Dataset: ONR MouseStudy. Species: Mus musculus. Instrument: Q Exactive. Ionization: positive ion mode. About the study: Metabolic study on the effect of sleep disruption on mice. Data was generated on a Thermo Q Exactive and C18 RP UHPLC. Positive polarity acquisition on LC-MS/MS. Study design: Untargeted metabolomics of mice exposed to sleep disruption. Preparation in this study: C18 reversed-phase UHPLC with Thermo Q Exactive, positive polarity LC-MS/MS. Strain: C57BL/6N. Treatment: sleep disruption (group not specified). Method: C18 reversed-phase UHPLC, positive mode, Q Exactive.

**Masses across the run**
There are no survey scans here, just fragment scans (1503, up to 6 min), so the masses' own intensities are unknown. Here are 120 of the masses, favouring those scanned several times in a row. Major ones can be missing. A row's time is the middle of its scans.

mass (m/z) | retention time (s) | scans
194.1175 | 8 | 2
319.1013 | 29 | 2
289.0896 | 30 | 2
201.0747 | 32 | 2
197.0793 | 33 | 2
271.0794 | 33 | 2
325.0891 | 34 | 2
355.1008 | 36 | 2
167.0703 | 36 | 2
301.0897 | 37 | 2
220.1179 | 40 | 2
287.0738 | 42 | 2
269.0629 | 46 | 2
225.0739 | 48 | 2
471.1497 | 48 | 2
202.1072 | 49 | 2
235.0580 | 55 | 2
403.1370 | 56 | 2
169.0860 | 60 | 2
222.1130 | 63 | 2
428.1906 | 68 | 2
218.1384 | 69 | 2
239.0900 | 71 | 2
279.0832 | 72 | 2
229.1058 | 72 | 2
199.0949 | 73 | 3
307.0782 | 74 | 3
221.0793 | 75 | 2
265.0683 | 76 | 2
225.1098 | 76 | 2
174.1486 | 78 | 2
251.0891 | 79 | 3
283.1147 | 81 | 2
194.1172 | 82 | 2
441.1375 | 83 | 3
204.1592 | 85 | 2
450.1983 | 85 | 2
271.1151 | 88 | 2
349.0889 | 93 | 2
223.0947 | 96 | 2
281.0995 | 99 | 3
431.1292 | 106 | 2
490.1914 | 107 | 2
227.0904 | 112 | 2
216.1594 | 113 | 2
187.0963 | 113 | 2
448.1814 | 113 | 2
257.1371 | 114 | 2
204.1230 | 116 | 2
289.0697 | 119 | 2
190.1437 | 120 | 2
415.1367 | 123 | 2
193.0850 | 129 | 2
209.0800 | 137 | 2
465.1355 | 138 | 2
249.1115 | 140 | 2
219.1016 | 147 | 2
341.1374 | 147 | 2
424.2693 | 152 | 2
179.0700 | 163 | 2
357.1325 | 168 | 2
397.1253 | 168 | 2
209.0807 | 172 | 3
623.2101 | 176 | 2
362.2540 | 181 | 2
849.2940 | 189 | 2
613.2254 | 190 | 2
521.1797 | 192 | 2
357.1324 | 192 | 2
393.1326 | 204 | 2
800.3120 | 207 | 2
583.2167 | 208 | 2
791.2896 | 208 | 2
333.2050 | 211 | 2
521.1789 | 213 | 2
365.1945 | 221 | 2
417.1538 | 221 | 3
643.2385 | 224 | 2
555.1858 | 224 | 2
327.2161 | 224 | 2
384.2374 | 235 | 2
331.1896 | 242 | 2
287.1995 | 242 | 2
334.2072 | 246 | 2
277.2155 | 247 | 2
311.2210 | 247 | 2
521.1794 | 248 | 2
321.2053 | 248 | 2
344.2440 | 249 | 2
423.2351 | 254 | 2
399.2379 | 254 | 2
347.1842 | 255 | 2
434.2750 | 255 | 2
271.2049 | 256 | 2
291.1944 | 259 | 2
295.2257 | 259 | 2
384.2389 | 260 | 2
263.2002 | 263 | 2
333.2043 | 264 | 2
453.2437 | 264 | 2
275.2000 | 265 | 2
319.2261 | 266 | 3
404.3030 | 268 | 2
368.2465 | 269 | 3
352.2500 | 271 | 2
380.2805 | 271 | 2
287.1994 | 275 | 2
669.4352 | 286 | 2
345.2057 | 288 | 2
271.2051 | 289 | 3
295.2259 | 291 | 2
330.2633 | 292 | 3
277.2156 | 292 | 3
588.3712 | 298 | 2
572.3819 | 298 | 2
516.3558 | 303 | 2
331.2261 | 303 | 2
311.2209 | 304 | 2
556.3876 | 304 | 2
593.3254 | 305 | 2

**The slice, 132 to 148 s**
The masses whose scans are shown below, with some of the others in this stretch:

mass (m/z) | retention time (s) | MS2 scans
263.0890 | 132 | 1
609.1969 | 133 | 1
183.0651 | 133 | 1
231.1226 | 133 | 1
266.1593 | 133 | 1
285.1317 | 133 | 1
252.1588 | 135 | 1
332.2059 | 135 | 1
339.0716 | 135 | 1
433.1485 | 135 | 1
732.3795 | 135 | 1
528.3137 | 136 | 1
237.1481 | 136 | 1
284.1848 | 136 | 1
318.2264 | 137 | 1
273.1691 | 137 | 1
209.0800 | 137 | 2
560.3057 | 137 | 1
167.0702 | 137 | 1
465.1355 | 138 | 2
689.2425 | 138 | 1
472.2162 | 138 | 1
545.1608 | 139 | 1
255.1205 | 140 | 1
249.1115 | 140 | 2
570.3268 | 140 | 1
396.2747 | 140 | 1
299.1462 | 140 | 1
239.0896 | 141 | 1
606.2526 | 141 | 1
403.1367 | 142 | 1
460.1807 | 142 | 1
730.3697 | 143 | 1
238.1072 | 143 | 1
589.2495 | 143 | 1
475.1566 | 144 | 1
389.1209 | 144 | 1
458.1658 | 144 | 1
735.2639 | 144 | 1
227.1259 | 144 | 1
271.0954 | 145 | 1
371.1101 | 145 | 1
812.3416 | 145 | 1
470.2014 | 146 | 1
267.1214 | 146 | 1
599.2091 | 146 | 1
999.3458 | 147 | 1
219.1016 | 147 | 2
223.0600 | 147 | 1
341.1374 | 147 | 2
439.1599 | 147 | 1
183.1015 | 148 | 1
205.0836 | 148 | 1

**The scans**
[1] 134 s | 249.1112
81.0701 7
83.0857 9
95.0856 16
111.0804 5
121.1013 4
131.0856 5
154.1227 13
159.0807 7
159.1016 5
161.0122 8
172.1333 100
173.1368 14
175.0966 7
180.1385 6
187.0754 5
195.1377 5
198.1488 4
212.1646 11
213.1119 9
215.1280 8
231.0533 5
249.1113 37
Best ion formula, uncertain: C14H17O4+. A better scan would help confirm this. Much of the strong signal is not assigned to this ion.

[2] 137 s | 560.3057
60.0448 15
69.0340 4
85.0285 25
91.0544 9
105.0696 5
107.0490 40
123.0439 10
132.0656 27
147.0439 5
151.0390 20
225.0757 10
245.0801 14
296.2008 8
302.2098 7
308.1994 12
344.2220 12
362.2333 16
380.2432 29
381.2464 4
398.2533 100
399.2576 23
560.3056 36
Likely formula C27H45NO11 ([M+H]+, ion C27H46NO11+).
Assigned peaks:
  m/z 560.3056 C27H46NO11+ (precursor)
  m/z 398.2533 C21H36NO6+
  m/z 380.2432 C21H34NO5+
  m/z 362.2333 C21H32NO4+
  m/z 308.1994 C18H28O4+•
  m/z 302.2098 C19H28NO2+
  m/z 296.2008 C20H26NO+
  m/z 245.0801 C14H13O4+
  m/z 225.0757 C11H13O5+
  m/z 151.0390 C8H7O3+
  m/z 147.0439 C9H7O2+
  m/z 132.0656 C5H10NO3+
  m/z 123.0439 C7H7O2+
  m/z 107.0490 C7H7O+
  m/z 105.0696 C8H9+
  m/z 91.0544 C7H7+
  m/z 85.0285 C4H5O2+
  m/z 69.0340 C4H5O+
  m/z 60.0448 C2H6NO+

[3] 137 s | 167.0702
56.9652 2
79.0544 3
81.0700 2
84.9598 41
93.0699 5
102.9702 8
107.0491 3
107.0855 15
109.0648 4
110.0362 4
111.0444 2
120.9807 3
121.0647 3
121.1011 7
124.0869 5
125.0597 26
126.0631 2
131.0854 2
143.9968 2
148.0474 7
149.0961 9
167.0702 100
Likely formula C9H10O3 ([M+H]+, ion C9H11O3+).

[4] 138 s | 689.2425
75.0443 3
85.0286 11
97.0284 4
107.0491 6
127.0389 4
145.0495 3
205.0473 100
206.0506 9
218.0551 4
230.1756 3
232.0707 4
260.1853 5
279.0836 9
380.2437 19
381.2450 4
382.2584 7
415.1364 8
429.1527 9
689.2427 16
Best ion formula, uncertain: C32H42NaO15+.
Assigned peaks:
  m/z 689.2427 C32H42NaO15+ (precursor)
  m/z 279.0836 C12H16NaO6+
  m/z 205.0473 C9H10NaO4+
  m/z 107.0491 C7H7O+
  m/z 85.0286 C4H5O2+

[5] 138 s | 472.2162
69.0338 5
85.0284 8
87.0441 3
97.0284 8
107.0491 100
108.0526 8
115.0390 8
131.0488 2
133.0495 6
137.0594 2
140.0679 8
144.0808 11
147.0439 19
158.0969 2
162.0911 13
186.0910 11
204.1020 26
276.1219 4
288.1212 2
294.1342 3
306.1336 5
Best ion formula, uncertain: C22H34NO10+.
Assigned peaks:
  m/z 306.1336 C16H20NO5+
  m/z 276.1219 C15H18NO4+
  m/z 204.1020 C12H14NO2+
  m/z 186.0910 C12H12NO+
  m/z 162.0911 C10H12NO+
  m/z 147.0439 C9H7O2+
  m/z 144.0808 C10H10N+
  m/z 133.0495 C5H9O4+
  m/z 115.0390 C5H7O3+
  m/z 107.0491 C7H7O+
  m/z 97.0284 C5H5O2+
  m/z 85.0284 C4H5O2+
  m/z 69.0338 C4H5O+

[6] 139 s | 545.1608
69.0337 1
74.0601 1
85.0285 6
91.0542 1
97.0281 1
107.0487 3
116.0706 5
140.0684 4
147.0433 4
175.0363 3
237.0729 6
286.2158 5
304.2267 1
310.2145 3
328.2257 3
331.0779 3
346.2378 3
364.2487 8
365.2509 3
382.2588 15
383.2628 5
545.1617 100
By mass alone: 116.0706 C5H10NO2+, 91.0542 C7H7+, 85.0285 C4H5O2+, 74.0601 C3H8NO+.

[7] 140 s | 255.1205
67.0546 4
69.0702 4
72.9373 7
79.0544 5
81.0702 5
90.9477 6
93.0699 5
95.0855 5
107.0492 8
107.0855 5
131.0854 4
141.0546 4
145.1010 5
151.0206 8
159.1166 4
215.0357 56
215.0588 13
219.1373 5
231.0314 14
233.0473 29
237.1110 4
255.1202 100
By mass alone: 145.1010 C11H13+, 131.0854 C10H11+, 95.0855 C7H11+, 93.0699 C7H9+, 81.0702 C6H9+, 79.0544 C6H7+, 69.0702 C5H9+, 67.0546 C5H7+.

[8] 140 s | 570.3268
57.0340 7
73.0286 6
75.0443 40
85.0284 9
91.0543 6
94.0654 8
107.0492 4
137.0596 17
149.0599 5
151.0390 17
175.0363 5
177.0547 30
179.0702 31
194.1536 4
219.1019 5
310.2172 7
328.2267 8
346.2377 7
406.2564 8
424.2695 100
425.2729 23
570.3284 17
Likely formula C29H47NO10 ([M+H]+, ion C29H48NO10+). A better scan would help confirm this.
Assigned peaks:
  m/z 570.3284 C29H48NO10+ (precursor)
  m/z 424.2695 C23H38NO6+
  m/z 346.2377 C21H32NO3+
  m/z 328.2267 C21H30NO2+
  m/z 310.2172 C21H28NO+
  m/z 219.1019 C13H15O3+
  m/z 194.1536 C12H20NO+
  m/z 179.0702 C10H11O3+
  m/z 177.0547 C10H9O3+
  m/z 151.0390 C8H7O3+
  m/z 149.0599 C9H9O2+
  m/z 137.0596 C8H9O2+
  m/z 107.0492 C7H7O+
  m/z 94.0654 C6H8N+
  m/z 91.0543 C7H7+
  m/z 85.0284 C4H5O2+
  m/z 75.0443 C3H7O2+
  m/z 73.0286 C3H5O2+
  m/z 57.0340 C3H5O+

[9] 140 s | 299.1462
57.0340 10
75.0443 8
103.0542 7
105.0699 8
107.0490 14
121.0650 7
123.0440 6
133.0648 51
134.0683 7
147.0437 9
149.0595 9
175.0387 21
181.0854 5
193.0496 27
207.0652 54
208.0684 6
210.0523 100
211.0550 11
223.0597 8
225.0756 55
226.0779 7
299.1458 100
By mass alone: 105.0699 C8H9+, 103.0542 C8H7+, 75.0443 C3H7O2+, 57.0340 C3H5O+.

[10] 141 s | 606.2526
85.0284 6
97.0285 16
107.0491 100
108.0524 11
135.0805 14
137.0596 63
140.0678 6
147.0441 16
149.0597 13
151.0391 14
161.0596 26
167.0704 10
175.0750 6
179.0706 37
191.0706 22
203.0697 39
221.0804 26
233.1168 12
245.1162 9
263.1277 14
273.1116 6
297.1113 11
Likely formula C30H36O12 ([M+NH4]+, ion C30H40NO12+). Another ion of the same compound would help confirm this.
Assigned peaks:
  m/z 297.1113 C18H17O4+
  m/z 273.1116 C16H17O4+
  m/z 263.1277 C15H19O4+
  m/z 245.1162 C15H17O3+
  m/z 233.1168 C14H17O3+
  m/z 221.0804 C12H13O4+
  m/z 203.0697 C12H11O3+
  m/z 191.0706 C11H11O3+
  m/z 179.0706 C10H11O3+
  m/z 175.0750 C11H11O2+
  m/z 167.0704 C9H11O3+
  m/z 161.0596 C10H9O2+
  m/z 151.0391 C8H7O3+
  m/z 149.0597 C9H9O2+
  m/z 147.0441 C9H7O2+
  m/z 137.0596 C8H9O2+
  m/z 135.0805 C9H11O+
  m/z 107.0491 C7H7O+
  m/z 97.0285 C5H5O2+
  m/z 85.0284 C4H5O2+

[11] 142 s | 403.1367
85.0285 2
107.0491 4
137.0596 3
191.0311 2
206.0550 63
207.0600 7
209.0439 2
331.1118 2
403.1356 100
Tentatively COc1cc(C(O)C(CO)Oc2c(OC)cc(CO)cc2OC)ccc1O (C19H24O8, [M+Na]+).
Possible structures for C19H24O8 [M+Na]+ (probability):
  COc1cc(C(O)C(CO)Oc2c(OC)cc(CO)cc2OC)ccc1O 0.55
  something else 0.45
Assigned peaks:
  m/z 403.1356 C19H24NaO8+ (precursor)
  m/z 206.0550 C9H11NaO4+•
  m/z 137.0596 C8H9O2+
  m/z 107.0491 C7H7O+

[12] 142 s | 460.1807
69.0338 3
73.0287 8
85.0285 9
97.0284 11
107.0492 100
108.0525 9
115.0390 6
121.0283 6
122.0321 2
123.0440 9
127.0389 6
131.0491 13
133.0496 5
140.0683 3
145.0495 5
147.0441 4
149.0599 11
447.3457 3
Best ion formula, uncertain: C20H30NO11+. This spectrum alone may not be enough to confirm it.
Assigned peaks:
  m/z 149.0599 C9H9O2+
  m/z 145.0495 C6H9O4+
  m/z 133.0496 C5H9O4+
  m/z 131.0491 C9H7O+
  m/z 127.0389 C6H7O3+
  m/z 123.0440 C7H7O2+
  m/z 121.0283 C7H5O2+
  m/z 115.0390 C5H7O3+
  m/z 107.0492 C7H7O+
  m/z 97.0284 C5H5O2+
  m/z 85.0285 C4H5O2+
  m/z 73.0287 C3H5O2+

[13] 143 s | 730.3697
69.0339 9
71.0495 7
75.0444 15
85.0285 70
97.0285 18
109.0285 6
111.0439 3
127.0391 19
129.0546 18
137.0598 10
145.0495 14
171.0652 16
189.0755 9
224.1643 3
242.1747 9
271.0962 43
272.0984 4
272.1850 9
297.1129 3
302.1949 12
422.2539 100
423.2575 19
By mass alone: 85.0285 C4H5O2+, 75.0444 C3H7O2+, 71.0495 C4H7O+, 69.0339 C4H5O+.

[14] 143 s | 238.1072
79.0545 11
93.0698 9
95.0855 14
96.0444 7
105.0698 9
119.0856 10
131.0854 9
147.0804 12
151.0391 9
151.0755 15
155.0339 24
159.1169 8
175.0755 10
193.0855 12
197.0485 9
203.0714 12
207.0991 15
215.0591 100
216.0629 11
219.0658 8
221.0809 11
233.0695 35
Best ion formula, uncertain: C12H16NO4+. Much of the strong signal is not assigned to this ion.

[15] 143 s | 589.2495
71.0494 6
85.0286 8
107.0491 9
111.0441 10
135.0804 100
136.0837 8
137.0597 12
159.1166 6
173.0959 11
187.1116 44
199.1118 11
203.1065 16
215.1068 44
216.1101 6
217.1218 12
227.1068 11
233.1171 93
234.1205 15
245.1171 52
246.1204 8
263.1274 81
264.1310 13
Likely formula C27H40O14 ([M+H]+, ion C27H41O14+). Likely class: Prenol lipids.
Assigned peaks:
  m/z 263.1274 C15H19O4+
  m/z 245.1171 C15H17O3+
  m/z 233.1171 C14H17O3+
  m/z 227.1068 C15H15O2+
  m/z 217.1218 C14H17O2+
  m/z 215.1068 C14H15O2+
  m/z 203.1065 C13H15O2+
  m/z 199.1118 C14H15O+
  m/z 187.1116 C13H15O+
  m/z 173.0959 C12H13O+
  m/z 159.1166 C12H15+
  m/z 137.0597 C8H9O2+
  m/z 135.0804 C9H11O+
  m/z 111.0441 C6H7O2+
  m/z 107.0491 C7H7O+
  m/z 85.0286 C4H5O2+
  m/z 71.0494 C4H7O+

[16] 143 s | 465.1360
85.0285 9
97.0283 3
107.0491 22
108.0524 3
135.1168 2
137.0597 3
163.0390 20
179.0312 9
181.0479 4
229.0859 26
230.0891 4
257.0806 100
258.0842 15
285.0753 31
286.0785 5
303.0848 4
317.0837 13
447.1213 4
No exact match. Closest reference: Hovetrichoside C, O=C1c2c(OC3OC(CO)C(O)C(O)C3O)cc(O)cc2OC1(O)Cc1ccc(O)cc1 ([M+H]+ 451.1235), shifted by +14.0157 (+CH2). That gives C22H24O11 ([M+H]+). Probably one more CH2 (methylated form or homolog); the site is not known. Treat the relationship as a lead only.
Assigned peaks:
  m/z 303.0848 C16H15O6+
  m/z 285.0753 C16H13O5+
  m/z 257.0806 C15H13O4+
  m/z 229.0859 C14H13O3+
  m/z 163.0390 C9H7O3+
  m/z 107.0491 C7H7O+
  m/z 97.0283 C5H5O2+
  m/z 85.0285 C4H5O2+

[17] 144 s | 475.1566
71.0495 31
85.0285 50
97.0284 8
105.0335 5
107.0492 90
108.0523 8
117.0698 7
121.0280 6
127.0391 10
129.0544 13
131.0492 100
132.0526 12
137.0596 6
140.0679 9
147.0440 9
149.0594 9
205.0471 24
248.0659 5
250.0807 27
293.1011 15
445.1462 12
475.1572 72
Likely formula C22H28O10 ([M+Na]+, ion C22H28NaO10+).
Assigned peaks:
  m/z 475.1572 C22H28NaO10+ (precursor)
  m/z 445.1462 C21H26NaO9+ (loss of CH2O)
  m/z 250.0807 C11H15NaO5+•
  m/z 205.0471 C9H10NaO4+
  m/z 149.0594 C9H9O2+
  m/z 147.0440 C9H7O2+
  m/z 137.0596 C8H9O2+
  m/z 131.0492 C9H7O+
  m/z 129.0544 C6H9O3+
  m/z 127.0391 C6H7O3+
  m/z 121.0280 C7H5O2+
  m/z 117.0698 C9H9+
  m/z 107.0492 C7H7O+
  m/z 105.0335 C7H5O+
  m/z 97.0284 C5H5O2+
  m/z 85.0285 C4H5O2+
  m/z 71.0495 C4H7O+

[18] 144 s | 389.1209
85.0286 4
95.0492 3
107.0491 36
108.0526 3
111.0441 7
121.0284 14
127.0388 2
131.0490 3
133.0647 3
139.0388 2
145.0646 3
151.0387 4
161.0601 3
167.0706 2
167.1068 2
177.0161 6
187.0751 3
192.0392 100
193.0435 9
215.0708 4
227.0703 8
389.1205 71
Best ion formula, uncertain: C20H21O8+. A better scan would help confirm this.

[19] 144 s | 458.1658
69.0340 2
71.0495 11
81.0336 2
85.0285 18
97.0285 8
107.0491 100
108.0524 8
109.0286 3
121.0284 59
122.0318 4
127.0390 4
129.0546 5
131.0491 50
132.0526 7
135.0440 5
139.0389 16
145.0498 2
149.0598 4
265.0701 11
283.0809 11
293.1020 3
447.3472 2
Likely formula C20H24O11 ([M+NH4]+, ion C20H28NO11+). A better scan would help confirm this.
Assigned peaks:
  m/z 283.0809 C13H15O7+
  m/z 265.0701 C13H13O6+
  m/z 149.0598 C9H9O2+
  m/z 139.0389 C7H7O3+
  m/z 135.0440 C8H7O2+
  m/z 131.0491 C9H7O+
  m/z 129.0546 C6H9O3+
  m/z 127.0390 C6H7O3+
  m/z 121.0284 C7H5O2+
  m/z 107.0491 C7H7O+
  m/z 97.0285 C5H5O2+
  m/z 85.0285 C4H5O2+
  m/z 71.0495 C4H7O+

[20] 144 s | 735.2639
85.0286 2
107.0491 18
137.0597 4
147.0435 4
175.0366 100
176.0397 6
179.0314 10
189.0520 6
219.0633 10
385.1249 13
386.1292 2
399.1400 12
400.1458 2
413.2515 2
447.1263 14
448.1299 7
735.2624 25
Best ion formula, uncertain: C37H44NaO14+.
Possible structures for C37H44O14 [M+Na]+ (probability):
  COc1cc(C(O)C(CO)Oc2ccc(C(O)C(CO)Oc3ccc(C(O)C(CO)c4ccc(O)c(OC)c4)cc3OC)cc2OC)ccc1O 0.12
  something else 0.88
Assigned peaks:
  m/z 735.2624 C37H44NaO14+ (precursor)
  m/z 219.0633 C10H12NaO4+
  m/z 189.0520 C9H10NaO3+
  m/z 179.0314 C7H8NaO4+
  m/z 175.0366 C8H8NaO3+
  m/z 147.0435 C9H7O2+
  m/z 107.0491 C7H7O+

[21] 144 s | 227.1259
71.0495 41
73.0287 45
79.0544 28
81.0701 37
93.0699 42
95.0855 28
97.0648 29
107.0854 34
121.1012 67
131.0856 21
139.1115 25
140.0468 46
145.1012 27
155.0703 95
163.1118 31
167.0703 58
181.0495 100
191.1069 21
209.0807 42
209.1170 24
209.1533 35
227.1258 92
By mass alone: 121.1012 C9H13+, 107.0854 C8H11+, 95.0855 C7H11+, 93.0699 C7H9+, 73.0287 C3H5O2+, 71.0495 C4H7O+.

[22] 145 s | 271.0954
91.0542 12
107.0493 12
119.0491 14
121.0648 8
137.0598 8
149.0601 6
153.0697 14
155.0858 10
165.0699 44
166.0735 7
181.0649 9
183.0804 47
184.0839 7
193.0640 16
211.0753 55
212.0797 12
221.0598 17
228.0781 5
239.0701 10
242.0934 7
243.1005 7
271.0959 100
Composition C16H15O4+; not identified further.
Assigned peaks:
  m/z 271.0959 C16H15O4+ (precursor)
  m/z 243.1005 C15H15O3+ (loss of CO)
  m/z 242.0934 C15H14O3+•
  m/z 239.0701 C15H11O3+ (loss of CH4O)
  m/z 228.0781 C14H12O3+•
  m/z 221.0598 C15H9O2+
  m/z 211.0753 C14H11O2+ (loss of C2H4O2)
  m/z 193.0640 C14H9O+ (loss of C2H6O3)
  m/z 183.0804 C13H11O+ (loss of C3H4O3)
  m/z 181.0649 C13H9O+ (loss of C3H6O3)
  m/z 165.0699 C13H9+
  m/z 155.0858 C12H11+
  m/z 153.0697 C12H9+
  m/z 149.0601 C9H9O2+
  m/z 137.0598 C8H9O2+
  m/z 121.0648 C8H9O+
  m/z 119.0491 C8H7O+
  m/z 107.0493 C7H7O+
  m/z 91.0542 C7H7+

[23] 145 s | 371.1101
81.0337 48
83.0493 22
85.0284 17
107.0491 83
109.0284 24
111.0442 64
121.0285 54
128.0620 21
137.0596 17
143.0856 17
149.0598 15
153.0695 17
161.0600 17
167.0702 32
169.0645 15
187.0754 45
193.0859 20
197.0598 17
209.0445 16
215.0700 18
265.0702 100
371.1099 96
Likely formula C18H20O7 ([M+Na]+, ion C18H20NaO7+). A better scan would help confirm this.
Assigned peaks:
  m/z 371.1099 C18H20NaO7+ (precursor)
  m/z 265.0702 C13H13O6+
  m/z 215.0700 C13H11O3+
  m/z 209.0445 C10H9O5+
  m/z 197.0598 C13H9O2+
  m/z 193.0859 C11H13O3+
  m/z 187.0754 C12H11O2+
  m/z 169.0645 C12H9O+
  m/z 167.0702 C9H11O3+
  m/z 161.0600 C10H9O2+
  m/z 153.0695 C12H9+
  m/z 149.0598 C9H9O2+
  m/z 143.0856 C11H11+
  m/z 137.0596 C8H9O2+
  m/z 128.0620 C10H8+•
  m/z 121.0285 C7H5O2+
  m/z 111.0442 C6H7O2+
  m/z 109.0284 C6H5O2+
  m/z 107.0491 C7H7O+
  m/z 85.0284 C4H5O2+
  m/z 83.0493 C5H7O+
  m/z 81.0337 C5H5O+

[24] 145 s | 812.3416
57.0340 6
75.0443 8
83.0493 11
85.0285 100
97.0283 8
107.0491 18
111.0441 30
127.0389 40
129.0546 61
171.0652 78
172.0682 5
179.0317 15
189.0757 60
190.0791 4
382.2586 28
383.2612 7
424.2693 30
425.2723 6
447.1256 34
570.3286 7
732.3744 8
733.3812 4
By mass alone: 85.0285 C4H5O2+, 75.0443 C3H7O2+, 57.0340 C3H5O+.

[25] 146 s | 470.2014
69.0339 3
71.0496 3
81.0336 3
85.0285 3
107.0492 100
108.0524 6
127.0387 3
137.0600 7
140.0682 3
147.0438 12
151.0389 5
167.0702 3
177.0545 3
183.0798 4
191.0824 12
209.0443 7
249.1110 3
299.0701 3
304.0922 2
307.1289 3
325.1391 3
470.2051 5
Comes out with scan 17, and the two masses fit one molecule, C22H28O10, as [M+Na]+ there and [M+NH4]+ here. That would make the ion C22H32NO10+.
Assigned peaks:
  m/z 470.2051 C22H32NO10+ (precursor)
  m/z 209.0443 C10H9O5+
  m/z 183.0798 C13H11O+
  m/z 151.0389 C8H7O3+
  m/z 147.0438 C9H7O2+
  m/z 137.0600 C8H9O2+
  m/z 107.0492 C7H7O+

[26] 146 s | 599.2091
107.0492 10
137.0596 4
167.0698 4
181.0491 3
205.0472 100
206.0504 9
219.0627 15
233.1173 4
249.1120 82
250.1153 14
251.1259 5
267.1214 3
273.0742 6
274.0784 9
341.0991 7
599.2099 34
Likely formula C29H36O12 ([M+Na]+, ion C29H36NaO12+).
Assigned peaks:
  m/z 599.2099 C29H36NaO12+ (precursor)
  m/z 341.0991 C17H18NaO6+
  m/z 251.1259 C12H20NaO4+
  m/z 249.1120 C14H17O4+
  m/z 233.1173 C14H17O3+
  m/z 219.0627 C10H12NaO4+
  m/z 205.0472 C9H10NaO4+
  m/z 167.0698 C9H11O3+
  m/z 137.0596 C8H9O2+
  m/z 107.0492 C7H7O+

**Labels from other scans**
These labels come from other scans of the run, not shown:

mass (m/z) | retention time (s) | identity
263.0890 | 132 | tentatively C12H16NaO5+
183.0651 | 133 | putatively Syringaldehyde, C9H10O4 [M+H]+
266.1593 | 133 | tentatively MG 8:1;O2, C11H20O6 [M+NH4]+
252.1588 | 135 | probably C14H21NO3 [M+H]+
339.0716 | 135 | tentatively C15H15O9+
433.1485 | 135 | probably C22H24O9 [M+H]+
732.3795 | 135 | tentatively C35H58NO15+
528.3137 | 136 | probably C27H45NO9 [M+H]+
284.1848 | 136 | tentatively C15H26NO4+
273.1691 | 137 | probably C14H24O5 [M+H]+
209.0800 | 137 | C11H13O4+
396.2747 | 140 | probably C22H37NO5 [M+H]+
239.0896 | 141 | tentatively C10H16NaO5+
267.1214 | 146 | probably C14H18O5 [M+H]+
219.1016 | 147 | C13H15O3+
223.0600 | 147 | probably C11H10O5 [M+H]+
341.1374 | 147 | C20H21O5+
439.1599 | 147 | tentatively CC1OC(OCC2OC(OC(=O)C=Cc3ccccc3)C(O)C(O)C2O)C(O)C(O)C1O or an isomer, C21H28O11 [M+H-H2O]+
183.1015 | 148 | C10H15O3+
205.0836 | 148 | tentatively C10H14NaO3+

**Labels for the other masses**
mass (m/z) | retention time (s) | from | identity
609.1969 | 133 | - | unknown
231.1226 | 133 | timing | probably [M+H-H2O]+ of the molecule that gives 266.1593 (tentatively MG 8:1;O2)
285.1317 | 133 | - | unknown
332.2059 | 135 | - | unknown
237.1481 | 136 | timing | probably [M+H-2H2O]+ of the molecule that gives 273.1691 (C14H24O5)
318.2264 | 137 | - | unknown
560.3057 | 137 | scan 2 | probably C27H45NO11 [M+H]+
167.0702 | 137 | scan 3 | probably C9H10O3 [M+H]+
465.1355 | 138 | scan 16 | probably C22H24O11 [M+H]+
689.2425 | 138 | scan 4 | tentatively C32H42NaO15+
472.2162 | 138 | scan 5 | tentatively C22H34NO10+
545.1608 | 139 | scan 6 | unknown
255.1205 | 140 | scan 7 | unknown
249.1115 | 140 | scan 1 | tentatively C14H17O4+ (the spectrum may be mixed)
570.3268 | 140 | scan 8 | probably C29H47NO10 [M+H]+
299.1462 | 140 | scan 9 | unknown
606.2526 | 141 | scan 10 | probably C30H36O12 [M+NH4]+
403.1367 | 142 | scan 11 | tentatively COc1cc(C(O)C(CO)Oc2c(OC)cc(CO)cc2OC)ccc1O, C19H24O8 [M+Na]+
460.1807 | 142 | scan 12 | tentatively C20H30NO11+
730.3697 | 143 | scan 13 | unknown
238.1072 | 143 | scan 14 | tentatively C12H16NO4+ (the spectrum may be mixed)
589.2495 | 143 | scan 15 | probably C27H40O14 [M+H]+
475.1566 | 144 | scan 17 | probably C22H28O10 [M+Na]+
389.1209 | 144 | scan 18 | tentatively C20H21O8+
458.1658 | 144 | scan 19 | probably C20H24O11 [M+NH4]+
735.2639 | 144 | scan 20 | tentatively C37H44NaO14+
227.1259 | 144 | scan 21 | unknown
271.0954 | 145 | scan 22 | C16H15O4+
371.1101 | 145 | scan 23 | probably C18H20O7 [M+Na]+
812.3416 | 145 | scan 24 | unknown
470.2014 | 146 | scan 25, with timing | probably [M+NH4]+ of the molecule that gives 475.1566 (C22H28O10)
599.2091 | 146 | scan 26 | probably C29H36O12 [M+Na]+
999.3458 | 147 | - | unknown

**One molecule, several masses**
- At 133 s, 2 masses probably come from one molecule, tentatively MG 8:1;O2 (C11H20O6): 266.1593 [M+NH4]+ and 231.1226 [M+H-H2O]+.
- At 137 s, 2 masses probably come from one molecule, C14H24O5: 273.1691 [M+H]+ and 237.1481 [M+H-2H2O]+.
- At 144 s, 2 masses probably come from one molecule, C22H28O10: 475.1566 [M+Na]+ and 470.2014 [M+NH4]+.